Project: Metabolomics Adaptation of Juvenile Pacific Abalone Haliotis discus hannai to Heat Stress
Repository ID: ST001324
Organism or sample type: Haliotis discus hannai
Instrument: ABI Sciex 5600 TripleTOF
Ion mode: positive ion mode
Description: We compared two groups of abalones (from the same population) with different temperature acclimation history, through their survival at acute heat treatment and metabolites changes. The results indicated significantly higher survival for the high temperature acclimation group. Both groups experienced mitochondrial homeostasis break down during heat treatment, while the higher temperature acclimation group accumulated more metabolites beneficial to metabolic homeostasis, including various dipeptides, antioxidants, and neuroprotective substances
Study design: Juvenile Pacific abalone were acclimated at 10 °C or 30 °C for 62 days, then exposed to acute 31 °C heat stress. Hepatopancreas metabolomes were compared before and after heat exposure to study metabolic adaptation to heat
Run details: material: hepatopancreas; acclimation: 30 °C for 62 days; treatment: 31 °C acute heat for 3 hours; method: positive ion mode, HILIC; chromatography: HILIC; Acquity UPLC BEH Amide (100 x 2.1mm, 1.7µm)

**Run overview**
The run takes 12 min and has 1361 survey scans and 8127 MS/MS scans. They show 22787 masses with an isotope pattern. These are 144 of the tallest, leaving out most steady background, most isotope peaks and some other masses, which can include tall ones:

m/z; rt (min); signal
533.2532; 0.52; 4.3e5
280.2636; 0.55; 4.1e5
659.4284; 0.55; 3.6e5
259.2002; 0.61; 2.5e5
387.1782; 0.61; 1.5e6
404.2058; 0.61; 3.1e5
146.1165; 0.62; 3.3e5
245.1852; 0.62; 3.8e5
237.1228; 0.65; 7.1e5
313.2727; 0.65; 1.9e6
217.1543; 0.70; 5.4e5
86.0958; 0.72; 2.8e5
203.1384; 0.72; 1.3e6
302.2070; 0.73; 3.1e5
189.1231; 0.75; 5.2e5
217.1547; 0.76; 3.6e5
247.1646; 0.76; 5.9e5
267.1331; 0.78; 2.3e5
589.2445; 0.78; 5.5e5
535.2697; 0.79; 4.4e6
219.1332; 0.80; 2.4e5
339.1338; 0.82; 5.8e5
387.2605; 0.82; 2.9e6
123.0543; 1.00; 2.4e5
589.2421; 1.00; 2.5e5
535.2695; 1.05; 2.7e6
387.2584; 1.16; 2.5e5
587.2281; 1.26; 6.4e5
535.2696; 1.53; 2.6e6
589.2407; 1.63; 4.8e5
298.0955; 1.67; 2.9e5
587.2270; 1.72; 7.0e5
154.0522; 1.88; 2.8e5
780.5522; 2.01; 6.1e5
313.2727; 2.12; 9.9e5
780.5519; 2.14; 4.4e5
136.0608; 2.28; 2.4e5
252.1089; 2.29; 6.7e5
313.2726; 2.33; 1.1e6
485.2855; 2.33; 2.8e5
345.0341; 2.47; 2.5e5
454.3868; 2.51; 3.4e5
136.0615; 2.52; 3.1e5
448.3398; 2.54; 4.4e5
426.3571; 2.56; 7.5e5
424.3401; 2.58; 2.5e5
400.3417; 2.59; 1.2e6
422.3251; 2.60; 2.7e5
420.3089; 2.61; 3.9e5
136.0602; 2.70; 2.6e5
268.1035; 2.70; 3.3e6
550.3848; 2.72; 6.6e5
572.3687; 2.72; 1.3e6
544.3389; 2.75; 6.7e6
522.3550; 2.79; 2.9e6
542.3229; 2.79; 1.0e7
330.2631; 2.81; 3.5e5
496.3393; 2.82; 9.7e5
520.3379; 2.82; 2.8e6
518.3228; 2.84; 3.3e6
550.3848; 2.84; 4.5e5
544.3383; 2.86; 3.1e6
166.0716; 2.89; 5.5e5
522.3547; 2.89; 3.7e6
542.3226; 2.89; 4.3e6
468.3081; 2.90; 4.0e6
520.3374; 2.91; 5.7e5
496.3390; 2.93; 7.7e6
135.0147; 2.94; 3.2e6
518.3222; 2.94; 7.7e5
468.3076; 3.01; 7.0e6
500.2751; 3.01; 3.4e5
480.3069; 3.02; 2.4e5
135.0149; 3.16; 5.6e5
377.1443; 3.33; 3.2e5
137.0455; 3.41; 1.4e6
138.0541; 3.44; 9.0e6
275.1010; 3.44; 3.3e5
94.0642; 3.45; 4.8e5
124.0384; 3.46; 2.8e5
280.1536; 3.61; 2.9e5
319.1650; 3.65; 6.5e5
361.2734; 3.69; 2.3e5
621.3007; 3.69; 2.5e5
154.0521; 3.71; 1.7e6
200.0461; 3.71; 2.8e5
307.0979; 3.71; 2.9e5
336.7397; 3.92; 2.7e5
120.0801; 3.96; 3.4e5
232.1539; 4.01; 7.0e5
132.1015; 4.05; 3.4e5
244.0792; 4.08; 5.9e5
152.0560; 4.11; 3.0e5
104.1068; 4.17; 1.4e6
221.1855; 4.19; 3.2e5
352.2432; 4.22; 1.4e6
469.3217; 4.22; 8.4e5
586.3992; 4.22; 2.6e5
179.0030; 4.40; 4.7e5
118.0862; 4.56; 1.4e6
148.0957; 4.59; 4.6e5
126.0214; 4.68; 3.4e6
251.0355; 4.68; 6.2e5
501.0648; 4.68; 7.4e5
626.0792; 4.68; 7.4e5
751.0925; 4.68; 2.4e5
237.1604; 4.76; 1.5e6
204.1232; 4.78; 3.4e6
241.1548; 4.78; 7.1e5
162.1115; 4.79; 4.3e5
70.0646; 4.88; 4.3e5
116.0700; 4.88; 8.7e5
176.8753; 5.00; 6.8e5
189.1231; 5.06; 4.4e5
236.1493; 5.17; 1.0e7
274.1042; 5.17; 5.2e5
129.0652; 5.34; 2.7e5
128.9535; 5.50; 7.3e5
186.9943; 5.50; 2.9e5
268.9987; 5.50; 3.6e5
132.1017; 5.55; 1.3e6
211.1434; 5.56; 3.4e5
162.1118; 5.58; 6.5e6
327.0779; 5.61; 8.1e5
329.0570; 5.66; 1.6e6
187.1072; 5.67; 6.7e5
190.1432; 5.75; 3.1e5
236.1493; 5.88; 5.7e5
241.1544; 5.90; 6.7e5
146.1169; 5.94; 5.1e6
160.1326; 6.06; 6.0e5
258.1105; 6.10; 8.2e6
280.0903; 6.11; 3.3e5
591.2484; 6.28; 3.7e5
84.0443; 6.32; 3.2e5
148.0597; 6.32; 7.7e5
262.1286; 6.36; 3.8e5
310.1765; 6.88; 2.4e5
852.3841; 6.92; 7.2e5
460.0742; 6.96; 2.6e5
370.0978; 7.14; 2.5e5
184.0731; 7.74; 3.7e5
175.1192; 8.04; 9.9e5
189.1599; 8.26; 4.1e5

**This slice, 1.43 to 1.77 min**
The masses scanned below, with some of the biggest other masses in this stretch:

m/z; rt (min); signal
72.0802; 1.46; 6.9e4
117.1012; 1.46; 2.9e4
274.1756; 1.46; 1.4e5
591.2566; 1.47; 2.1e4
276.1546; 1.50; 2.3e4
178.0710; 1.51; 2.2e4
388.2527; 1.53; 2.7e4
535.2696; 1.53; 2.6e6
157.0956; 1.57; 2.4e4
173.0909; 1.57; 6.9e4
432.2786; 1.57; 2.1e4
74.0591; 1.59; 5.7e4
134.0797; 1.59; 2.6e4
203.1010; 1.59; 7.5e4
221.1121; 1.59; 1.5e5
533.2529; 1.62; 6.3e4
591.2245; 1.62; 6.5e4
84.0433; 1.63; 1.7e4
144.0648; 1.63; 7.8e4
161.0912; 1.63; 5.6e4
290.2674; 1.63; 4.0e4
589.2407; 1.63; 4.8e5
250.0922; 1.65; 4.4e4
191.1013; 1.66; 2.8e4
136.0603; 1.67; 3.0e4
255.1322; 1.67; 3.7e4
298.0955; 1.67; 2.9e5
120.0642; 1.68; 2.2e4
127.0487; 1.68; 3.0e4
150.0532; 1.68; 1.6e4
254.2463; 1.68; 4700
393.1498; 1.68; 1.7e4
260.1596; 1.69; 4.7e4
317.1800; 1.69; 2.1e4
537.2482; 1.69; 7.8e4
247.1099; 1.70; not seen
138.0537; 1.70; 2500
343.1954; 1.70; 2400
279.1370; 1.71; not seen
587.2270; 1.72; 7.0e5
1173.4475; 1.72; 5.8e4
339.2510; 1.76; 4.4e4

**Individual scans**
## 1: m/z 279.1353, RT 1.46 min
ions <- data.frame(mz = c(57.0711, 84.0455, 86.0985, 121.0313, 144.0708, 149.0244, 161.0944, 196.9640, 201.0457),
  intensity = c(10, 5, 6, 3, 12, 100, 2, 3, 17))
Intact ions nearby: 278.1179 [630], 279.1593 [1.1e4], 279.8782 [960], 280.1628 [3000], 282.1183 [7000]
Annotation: Low-mass fragments fit 86.0985 C5H12N+, 57.0711 C4H9+. Formula candidates: C11H23N2O4S+, score 0.23.

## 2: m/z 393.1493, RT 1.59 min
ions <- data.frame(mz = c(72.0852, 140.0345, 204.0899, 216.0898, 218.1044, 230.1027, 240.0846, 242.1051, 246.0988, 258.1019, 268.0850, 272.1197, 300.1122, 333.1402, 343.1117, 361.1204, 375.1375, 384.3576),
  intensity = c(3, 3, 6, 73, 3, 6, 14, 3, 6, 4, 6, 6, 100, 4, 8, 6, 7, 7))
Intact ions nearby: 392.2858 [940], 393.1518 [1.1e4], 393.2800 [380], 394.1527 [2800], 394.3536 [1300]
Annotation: [M+H]+ of C16H20N6O6; best candidate, uncertain: COC(=O)NC(C(=O)OC)C(O)Cc1c(C)nc2n(C)c3nc[nH]c3c(=O)n12. (p = 0.65). Likely class: Carboxylic acids and derivatives.
Annotated peaks: 300.1122: C14H14N5O3+ loss of C2H7NO3 | 258.1019: C12H12N5O2+
Possible structures for C16H20N6O6 [M+H]+ (probability): COC(=O)NC(C(=O)OC)C(O)Cc1c(C)nc2n(C)c3nc[nH]c3c(=O)n12 (65%) | COC(=O)NC(CC(O)c1c(C)nc2n(C)c3nc[nH]c3c(=O)n12)C(=O)OC (in silico) (3%) | other (32%)

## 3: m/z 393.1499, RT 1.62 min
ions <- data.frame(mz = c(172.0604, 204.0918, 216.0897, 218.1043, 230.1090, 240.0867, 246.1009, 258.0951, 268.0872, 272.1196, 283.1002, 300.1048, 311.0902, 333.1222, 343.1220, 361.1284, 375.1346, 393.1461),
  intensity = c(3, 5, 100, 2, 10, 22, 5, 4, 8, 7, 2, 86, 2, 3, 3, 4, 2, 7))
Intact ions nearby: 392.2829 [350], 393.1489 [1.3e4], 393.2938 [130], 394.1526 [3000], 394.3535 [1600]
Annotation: [M+H]+ of C16H20N6O6; best candidate, uncertain: COC(=O)NC(C(=O)OC)C(O)Cc1c(C)nc2n(C)c3nc[nH]c3c(=O)n12. This scan alone may not settle the call. (p = 0.61).
Annotated peaks: 361.1284: C15H17N6O5+ loss of CH4O
Possible structures for C16H20N6O6 [M+H]+ (probability): COC(=O)NC(C(=O)OC)C(O)Cc1c(C)nc2n(C)c3nc[nH]c3c(=O)n12 (61%) | other (39%)

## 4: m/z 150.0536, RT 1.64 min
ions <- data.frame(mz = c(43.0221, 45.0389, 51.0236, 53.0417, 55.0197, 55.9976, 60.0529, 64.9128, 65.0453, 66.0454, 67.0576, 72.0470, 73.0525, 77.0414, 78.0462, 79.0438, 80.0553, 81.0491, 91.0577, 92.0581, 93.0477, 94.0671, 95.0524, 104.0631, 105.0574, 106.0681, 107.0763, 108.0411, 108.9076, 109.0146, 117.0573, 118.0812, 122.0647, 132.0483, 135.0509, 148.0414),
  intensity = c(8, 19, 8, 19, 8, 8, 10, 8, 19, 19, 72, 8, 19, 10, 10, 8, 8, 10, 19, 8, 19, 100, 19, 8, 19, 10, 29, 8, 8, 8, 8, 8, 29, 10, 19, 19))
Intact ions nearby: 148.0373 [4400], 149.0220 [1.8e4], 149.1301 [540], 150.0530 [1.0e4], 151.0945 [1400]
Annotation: Best ion formula, uncertain: C8H8NO2+. Much of the strong signal is not assigned to this ion.

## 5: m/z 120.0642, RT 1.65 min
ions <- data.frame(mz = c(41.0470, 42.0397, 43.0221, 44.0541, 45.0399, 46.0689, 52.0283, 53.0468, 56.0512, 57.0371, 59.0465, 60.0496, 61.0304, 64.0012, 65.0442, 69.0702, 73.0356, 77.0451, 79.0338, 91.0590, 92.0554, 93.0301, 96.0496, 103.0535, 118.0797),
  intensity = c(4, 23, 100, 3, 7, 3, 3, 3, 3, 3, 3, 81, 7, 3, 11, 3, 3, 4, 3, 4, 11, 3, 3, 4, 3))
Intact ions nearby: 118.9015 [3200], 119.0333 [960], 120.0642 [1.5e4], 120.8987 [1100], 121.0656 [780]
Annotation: Ion formula C4H10NO3+; adduct and structure open. Much of the strong signal is not assigned to this ion.

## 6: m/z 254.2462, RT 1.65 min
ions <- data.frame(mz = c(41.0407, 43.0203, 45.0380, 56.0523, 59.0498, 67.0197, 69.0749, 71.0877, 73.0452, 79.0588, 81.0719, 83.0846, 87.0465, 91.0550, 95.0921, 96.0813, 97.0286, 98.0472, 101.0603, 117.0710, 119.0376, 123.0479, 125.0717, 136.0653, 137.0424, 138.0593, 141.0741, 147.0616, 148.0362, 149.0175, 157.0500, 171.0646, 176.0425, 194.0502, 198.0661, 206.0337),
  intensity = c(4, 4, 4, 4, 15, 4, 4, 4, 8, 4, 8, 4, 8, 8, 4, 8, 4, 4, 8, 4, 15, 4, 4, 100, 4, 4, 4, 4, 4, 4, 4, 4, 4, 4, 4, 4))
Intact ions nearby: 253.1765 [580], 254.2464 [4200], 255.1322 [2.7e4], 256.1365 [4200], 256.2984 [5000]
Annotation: Ion formula C16H32NO+; adduct and structure open. This ion alone may not settle the call. Much of the strong signal is not assigned to this ion.

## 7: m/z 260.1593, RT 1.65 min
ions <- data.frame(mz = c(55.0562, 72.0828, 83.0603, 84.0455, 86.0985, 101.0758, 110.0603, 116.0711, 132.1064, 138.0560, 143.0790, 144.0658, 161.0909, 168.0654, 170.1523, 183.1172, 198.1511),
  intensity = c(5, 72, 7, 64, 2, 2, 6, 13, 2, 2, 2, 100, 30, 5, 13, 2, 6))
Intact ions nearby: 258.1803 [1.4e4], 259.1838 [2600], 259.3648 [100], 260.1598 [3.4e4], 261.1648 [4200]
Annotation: Likely formula C11H21N3O4 ([M+H]+, ion C11H22N3O4+). (p = 0.95). Likely class: Carboxylic acids and derivatives.
Annotated peaks: 168.0654: C8H10NO3+ | 144.0658: C6H10NO3+ | 116.0711: C5H10NO2+ | 110.0603: C6H8NO+ | 84.0455: C4H6NO+ | 83.0603: C4H7N2+ | 72.0828: C4H10N+ | 55.0562: C4H7+
Possible structures for C11H21N3O4 [M+H]+ (probability): COC(=O)C(CCC(N)=O)NC(=O)C(N)C(C)C (in silico) (14%) | other (86%)

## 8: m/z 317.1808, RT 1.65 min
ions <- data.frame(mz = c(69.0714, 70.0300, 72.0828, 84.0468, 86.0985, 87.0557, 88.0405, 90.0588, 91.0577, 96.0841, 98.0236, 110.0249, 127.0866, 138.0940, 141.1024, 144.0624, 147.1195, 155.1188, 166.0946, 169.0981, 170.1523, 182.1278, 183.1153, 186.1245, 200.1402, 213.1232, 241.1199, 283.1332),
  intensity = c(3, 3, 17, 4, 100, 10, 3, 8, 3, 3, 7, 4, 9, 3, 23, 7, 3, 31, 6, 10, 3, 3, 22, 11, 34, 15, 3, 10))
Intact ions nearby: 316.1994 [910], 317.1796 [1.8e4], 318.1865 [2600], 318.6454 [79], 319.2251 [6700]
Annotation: Likely formula C13H24N4O5 ([M+H]+, ion C13H25N4O5+). (p = 0.93).
Annotated peaks: 200.1402: C9H18N3O2+ | 186.1245: C8H16N3O2+ | 183.1153: C9H15N2O2+ | 169.0981: C8H13N2O2+ | 155.1188: C8H15N2O+ | 141.1024: C7H13N2O+ | 127.0866: C6H11N2O+ | 98.0236: C4H4NO2+ | 87.0557: C3H7N2O+ | 86.0985: C5H12N+ | 72.0828: C4H10N+
Possible structures for C13H24N4O5 [M+H]+ (probability): Asn-Ile-Ala, CCC(C)C(NC(=O)C(N)CC(N)=O)C(=O)NC(C)C(=O)O (20%) | Asn-Leu-Ala, CC(C)CC(NC(=O)C(N)CC(N)=O)C(=O)NC(C)C(=O)O (6%) | other (74%)

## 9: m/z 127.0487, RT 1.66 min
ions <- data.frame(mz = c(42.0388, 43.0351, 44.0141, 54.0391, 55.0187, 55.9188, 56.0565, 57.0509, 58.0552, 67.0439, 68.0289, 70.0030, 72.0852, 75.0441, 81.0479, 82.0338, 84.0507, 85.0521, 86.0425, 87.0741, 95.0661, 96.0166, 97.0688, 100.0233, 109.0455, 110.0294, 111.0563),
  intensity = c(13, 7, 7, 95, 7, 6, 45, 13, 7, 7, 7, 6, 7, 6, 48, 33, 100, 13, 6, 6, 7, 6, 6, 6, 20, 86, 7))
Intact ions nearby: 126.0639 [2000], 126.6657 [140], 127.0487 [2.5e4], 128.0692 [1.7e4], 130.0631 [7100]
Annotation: Best ion formula, uncertain: C5H7N2O2+. This spectrum alone may not be enough to confirm it. Much of the strong signal is not assigned to this ion.

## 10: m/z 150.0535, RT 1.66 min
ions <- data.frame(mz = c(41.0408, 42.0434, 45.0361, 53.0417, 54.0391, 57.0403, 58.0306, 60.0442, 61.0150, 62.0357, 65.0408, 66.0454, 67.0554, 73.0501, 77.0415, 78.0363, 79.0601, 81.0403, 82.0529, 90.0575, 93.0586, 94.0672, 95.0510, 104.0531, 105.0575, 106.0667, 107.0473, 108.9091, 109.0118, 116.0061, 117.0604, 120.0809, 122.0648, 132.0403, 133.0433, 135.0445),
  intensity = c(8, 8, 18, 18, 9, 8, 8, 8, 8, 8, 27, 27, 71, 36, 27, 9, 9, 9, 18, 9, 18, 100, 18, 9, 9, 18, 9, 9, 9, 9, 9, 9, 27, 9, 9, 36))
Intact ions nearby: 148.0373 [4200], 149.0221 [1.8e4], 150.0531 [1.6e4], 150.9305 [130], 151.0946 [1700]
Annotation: Ion formula C8H8NO2+; adduct and structure open. (p = 0.98).
Annotated peaks: 106.0667: C7H8N+ loss of CO2 | 95.0510: C6H7O+ loss of C2HNO | 94.0672: C6H8N+ loss of C2O2 | 67.0554: C5H7+ loss of C3HNO2 | 58.0306: C2H4NO+ loss of C6H4O

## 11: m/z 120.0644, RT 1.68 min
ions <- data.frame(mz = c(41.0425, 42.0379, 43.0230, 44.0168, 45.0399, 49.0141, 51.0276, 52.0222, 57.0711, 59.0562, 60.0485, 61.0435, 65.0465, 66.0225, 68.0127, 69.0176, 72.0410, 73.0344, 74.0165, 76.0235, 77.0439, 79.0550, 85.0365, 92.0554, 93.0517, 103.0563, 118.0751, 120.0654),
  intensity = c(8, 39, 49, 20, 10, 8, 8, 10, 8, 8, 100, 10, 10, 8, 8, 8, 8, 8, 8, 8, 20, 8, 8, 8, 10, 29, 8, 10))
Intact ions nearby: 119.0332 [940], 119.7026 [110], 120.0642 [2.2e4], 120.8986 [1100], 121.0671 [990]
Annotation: Ion formula C4H10NO3+; adduct and structure open. Much of the strong signal is not assigned to this ion.

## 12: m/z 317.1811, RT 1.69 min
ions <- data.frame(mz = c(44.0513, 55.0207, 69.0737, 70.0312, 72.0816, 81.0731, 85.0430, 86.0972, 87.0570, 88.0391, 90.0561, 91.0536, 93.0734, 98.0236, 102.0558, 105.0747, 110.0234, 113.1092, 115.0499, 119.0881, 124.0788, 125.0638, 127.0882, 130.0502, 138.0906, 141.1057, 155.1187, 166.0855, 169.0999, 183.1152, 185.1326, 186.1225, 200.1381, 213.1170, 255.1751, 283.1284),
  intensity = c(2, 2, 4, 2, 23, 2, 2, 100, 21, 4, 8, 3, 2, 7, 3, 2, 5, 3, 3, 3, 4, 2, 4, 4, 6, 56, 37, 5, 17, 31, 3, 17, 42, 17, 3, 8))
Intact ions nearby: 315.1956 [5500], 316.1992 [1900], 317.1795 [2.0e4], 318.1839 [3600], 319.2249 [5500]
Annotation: Likely formula C13H24N4O5 ([M+H]+, ion C13H25N4O5+). This scan alone may not settle the call. (p = 0.93).
Annotated peaks: 213.1170: C12H13N4+ | 183.1152: C9H15N2O2+ | 169.0999: C8H13N2O2+ | 155.1187: C8H15N2O+ | 98.0236: C4H4NO2+ | 90.0561: C3H8NO2+ | 87.0570: C3H7N2O+ | 86.0972: C5H12N+ | 72.0816: C4H10N+
Possible structures for C13H24N4O5 [M+H]+ (probability): Asn-Ile-Ala, CCC(C)C(NC(=O)C(N)CC(N)=O)C(=O)NC(C)C(=O)O (19%) | Asn-Leu-Ala, CC(C)CC(NC(=O)C(N)CC(N)=O)C(=O)NC(C)C(=O)O (5%) | other (76%)

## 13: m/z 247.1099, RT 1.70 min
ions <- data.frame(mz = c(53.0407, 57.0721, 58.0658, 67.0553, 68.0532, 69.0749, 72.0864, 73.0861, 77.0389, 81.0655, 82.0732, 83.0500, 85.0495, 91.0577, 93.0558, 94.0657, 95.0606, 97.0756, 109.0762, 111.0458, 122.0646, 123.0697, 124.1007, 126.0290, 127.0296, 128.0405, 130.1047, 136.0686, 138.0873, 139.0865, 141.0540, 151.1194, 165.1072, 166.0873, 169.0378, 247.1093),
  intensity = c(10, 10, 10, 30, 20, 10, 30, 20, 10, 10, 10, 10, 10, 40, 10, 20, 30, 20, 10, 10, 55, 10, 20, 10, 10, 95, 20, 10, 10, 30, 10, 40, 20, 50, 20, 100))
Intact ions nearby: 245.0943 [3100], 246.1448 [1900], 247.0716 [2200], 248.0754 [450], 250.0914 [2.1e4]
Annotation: Low-mass fragments fit 67.0553 C5H7+, 58.0658 C3H8N+. Formula candidates: C10H19N2O3S+, score 0.31.

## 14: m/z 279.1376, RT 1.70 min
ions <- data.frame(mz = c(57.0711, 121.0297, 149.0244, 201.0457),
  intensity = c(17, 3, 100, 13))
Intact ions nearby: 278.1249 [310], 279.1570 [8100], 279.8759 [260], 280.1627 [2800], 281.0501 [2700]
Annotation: Low-mass fragments fit 57.0711 C4H9+. Formula candidates: C11H23N2O4S+, score 0.08.

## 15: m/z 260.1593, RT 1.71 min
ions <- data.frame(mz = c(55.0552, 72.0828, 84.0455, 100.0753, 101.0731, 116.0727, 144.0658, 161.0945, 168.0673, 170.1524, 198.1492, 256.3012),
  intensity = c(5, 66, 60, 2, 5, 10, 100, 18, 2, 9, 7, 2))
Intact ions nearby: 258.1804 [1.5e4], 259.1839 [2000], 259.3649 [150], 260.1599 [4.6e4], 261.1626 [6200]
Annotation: Likely formula C11H21N3O4 ([M+H]+, ion C11H22N3O4+). (p = 0.94). Likely class: Carboxylic acids and derivatives.
Annotated peaks: 161.0945: C6H13N2O3+ loss of C5H9NO | 144.0658: C6H10NO3+ | 116.0727: C5H10NO2+ | 101.0731: C4H9N2O+ | 84.0455: C4H6NO+ | 72.0828: C4H10N+ | 55.0552: C4H7+
Possible structures for C11H21N3O4 [M+H]+ (probability): COC(=O)C(CCC(N)=O)NC(=O)C(N)C(C)C (in silico) (14%) | other (86%)

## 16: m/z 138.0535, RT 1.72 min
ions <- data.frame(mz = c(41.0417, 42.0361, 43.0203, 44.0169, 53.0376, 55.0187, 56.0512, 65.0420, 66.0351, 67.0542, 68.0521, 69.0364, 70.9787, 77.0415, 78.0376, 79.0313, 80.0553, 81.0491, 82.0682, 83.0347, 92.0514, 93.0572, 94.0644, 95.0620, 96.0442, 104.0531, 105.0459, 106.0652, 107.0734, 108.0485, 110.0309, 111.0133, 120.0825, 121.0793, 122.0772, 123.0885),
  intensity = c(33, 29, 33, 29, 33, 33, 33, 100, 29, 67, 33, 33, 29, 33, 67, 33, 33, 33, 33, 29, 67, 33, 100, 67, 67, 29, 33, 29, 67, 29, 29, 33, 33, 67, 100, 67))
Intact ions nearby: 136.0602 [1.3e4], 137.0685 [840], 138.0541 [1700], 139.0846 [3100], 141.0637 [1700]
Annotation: Best ion formula, uncertain: C7H8NO2+. Much of the strong signal is not assigned to this ion.

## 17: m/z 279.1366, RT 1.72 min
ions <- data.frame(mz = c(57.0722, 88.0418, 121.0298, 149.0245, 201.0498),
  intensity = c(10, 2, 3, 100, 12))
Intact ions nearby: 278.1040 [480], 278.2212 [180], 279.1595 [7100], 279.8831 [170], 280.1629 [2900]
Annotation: Formula candidates: C11H23N2O4S+, score 0.09.

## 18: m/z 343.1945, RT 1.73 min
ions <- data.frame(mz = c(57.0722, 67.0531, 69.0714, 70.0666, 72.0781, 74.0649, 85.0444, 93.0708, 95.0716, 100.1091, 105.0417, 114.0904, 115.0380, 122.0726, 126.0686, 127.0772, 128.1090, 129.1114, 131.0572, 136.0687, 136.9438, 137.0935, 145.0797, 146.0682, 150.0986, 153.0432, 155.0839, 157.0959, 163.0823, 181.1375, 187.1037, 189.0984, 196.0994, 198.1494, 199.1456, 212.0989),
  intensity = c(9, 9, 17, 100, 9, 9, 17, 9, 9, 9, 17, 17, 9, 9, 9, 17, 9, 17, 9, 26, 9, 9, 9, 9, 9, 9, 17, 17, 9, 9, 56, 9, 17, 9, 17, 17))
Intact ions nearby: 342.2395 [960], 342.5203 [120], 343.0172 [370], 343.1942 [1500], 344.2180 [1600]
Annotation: Low-mass fragments fit 93.0708 C7H9+, 70.0666 C4H8N+, 69.0714 C5H9+.

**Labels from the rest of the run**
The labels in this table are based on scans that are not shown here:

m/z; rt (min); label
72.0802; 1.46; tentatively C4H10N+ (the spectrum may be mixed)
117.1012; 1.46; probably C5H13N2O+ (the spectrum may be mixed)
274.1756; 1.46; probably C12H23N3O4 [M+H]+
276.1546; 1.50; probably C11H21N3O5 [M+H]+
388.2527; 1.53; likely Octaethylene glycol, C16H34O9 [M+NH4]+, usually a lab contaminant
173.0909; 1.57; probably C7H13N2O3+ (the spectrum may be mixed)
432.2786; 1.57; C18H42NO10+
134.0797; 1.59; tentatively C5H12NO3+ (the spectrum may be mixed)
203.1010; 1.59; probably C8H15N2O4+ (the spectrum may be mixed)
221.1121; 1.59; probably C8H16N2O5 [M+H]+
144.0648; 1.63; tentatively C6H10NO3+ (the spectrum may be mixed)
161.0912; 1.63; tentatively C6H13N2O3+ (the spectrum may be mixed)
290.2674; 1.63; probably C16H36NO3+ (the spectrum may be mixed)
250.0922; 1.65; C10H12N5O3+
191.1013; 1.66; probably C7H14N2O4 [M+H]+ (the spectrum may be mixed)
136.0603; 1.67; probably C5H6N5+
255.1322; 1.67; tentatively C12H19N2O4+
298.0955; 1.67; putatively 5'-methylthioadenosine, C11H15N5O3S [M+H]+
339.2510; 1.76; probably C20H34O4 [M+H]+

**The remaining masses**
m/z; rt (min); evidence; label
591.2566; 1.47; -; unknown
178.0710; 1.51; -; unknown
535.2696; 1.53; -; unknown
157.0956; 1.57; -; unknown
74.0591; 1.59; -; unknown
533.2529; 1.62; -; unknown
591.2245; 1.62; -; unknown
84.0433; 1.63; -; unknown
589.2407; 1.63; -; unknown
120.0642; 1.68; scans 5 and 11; probably C4H10NO3+ (the spectrum may be mixed)
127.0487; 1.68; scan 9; tentatively C5H7N2O2+ (the spectrum may be mixed)
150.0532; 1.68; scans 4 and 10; tentatively C8H8NO2+ (the spectrum may be mixed)
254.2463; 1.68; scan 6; probably C16H32NO+ (the spectrum may be mixed)
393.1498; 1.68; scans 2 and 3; tentatively COC(=O)NC(C(=O)OC)C(O)Cc1c(C)nc2n(C)c3nc[nH]c3c(=O)n12, C16H20N6O6 [M+H]+
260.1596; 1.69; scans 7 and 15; probably C11H21N3O4 [M+H]+
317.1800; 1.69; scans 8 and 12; probably C13H24N4O5 [M+H]+
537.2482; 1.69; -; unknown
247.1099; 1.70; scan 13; unknown
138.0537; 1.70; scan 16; tentatively C7H8NO2+ (the spectrum may be mixed)
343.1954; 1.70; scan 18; unknown
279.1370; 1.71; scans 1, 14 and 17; unknown
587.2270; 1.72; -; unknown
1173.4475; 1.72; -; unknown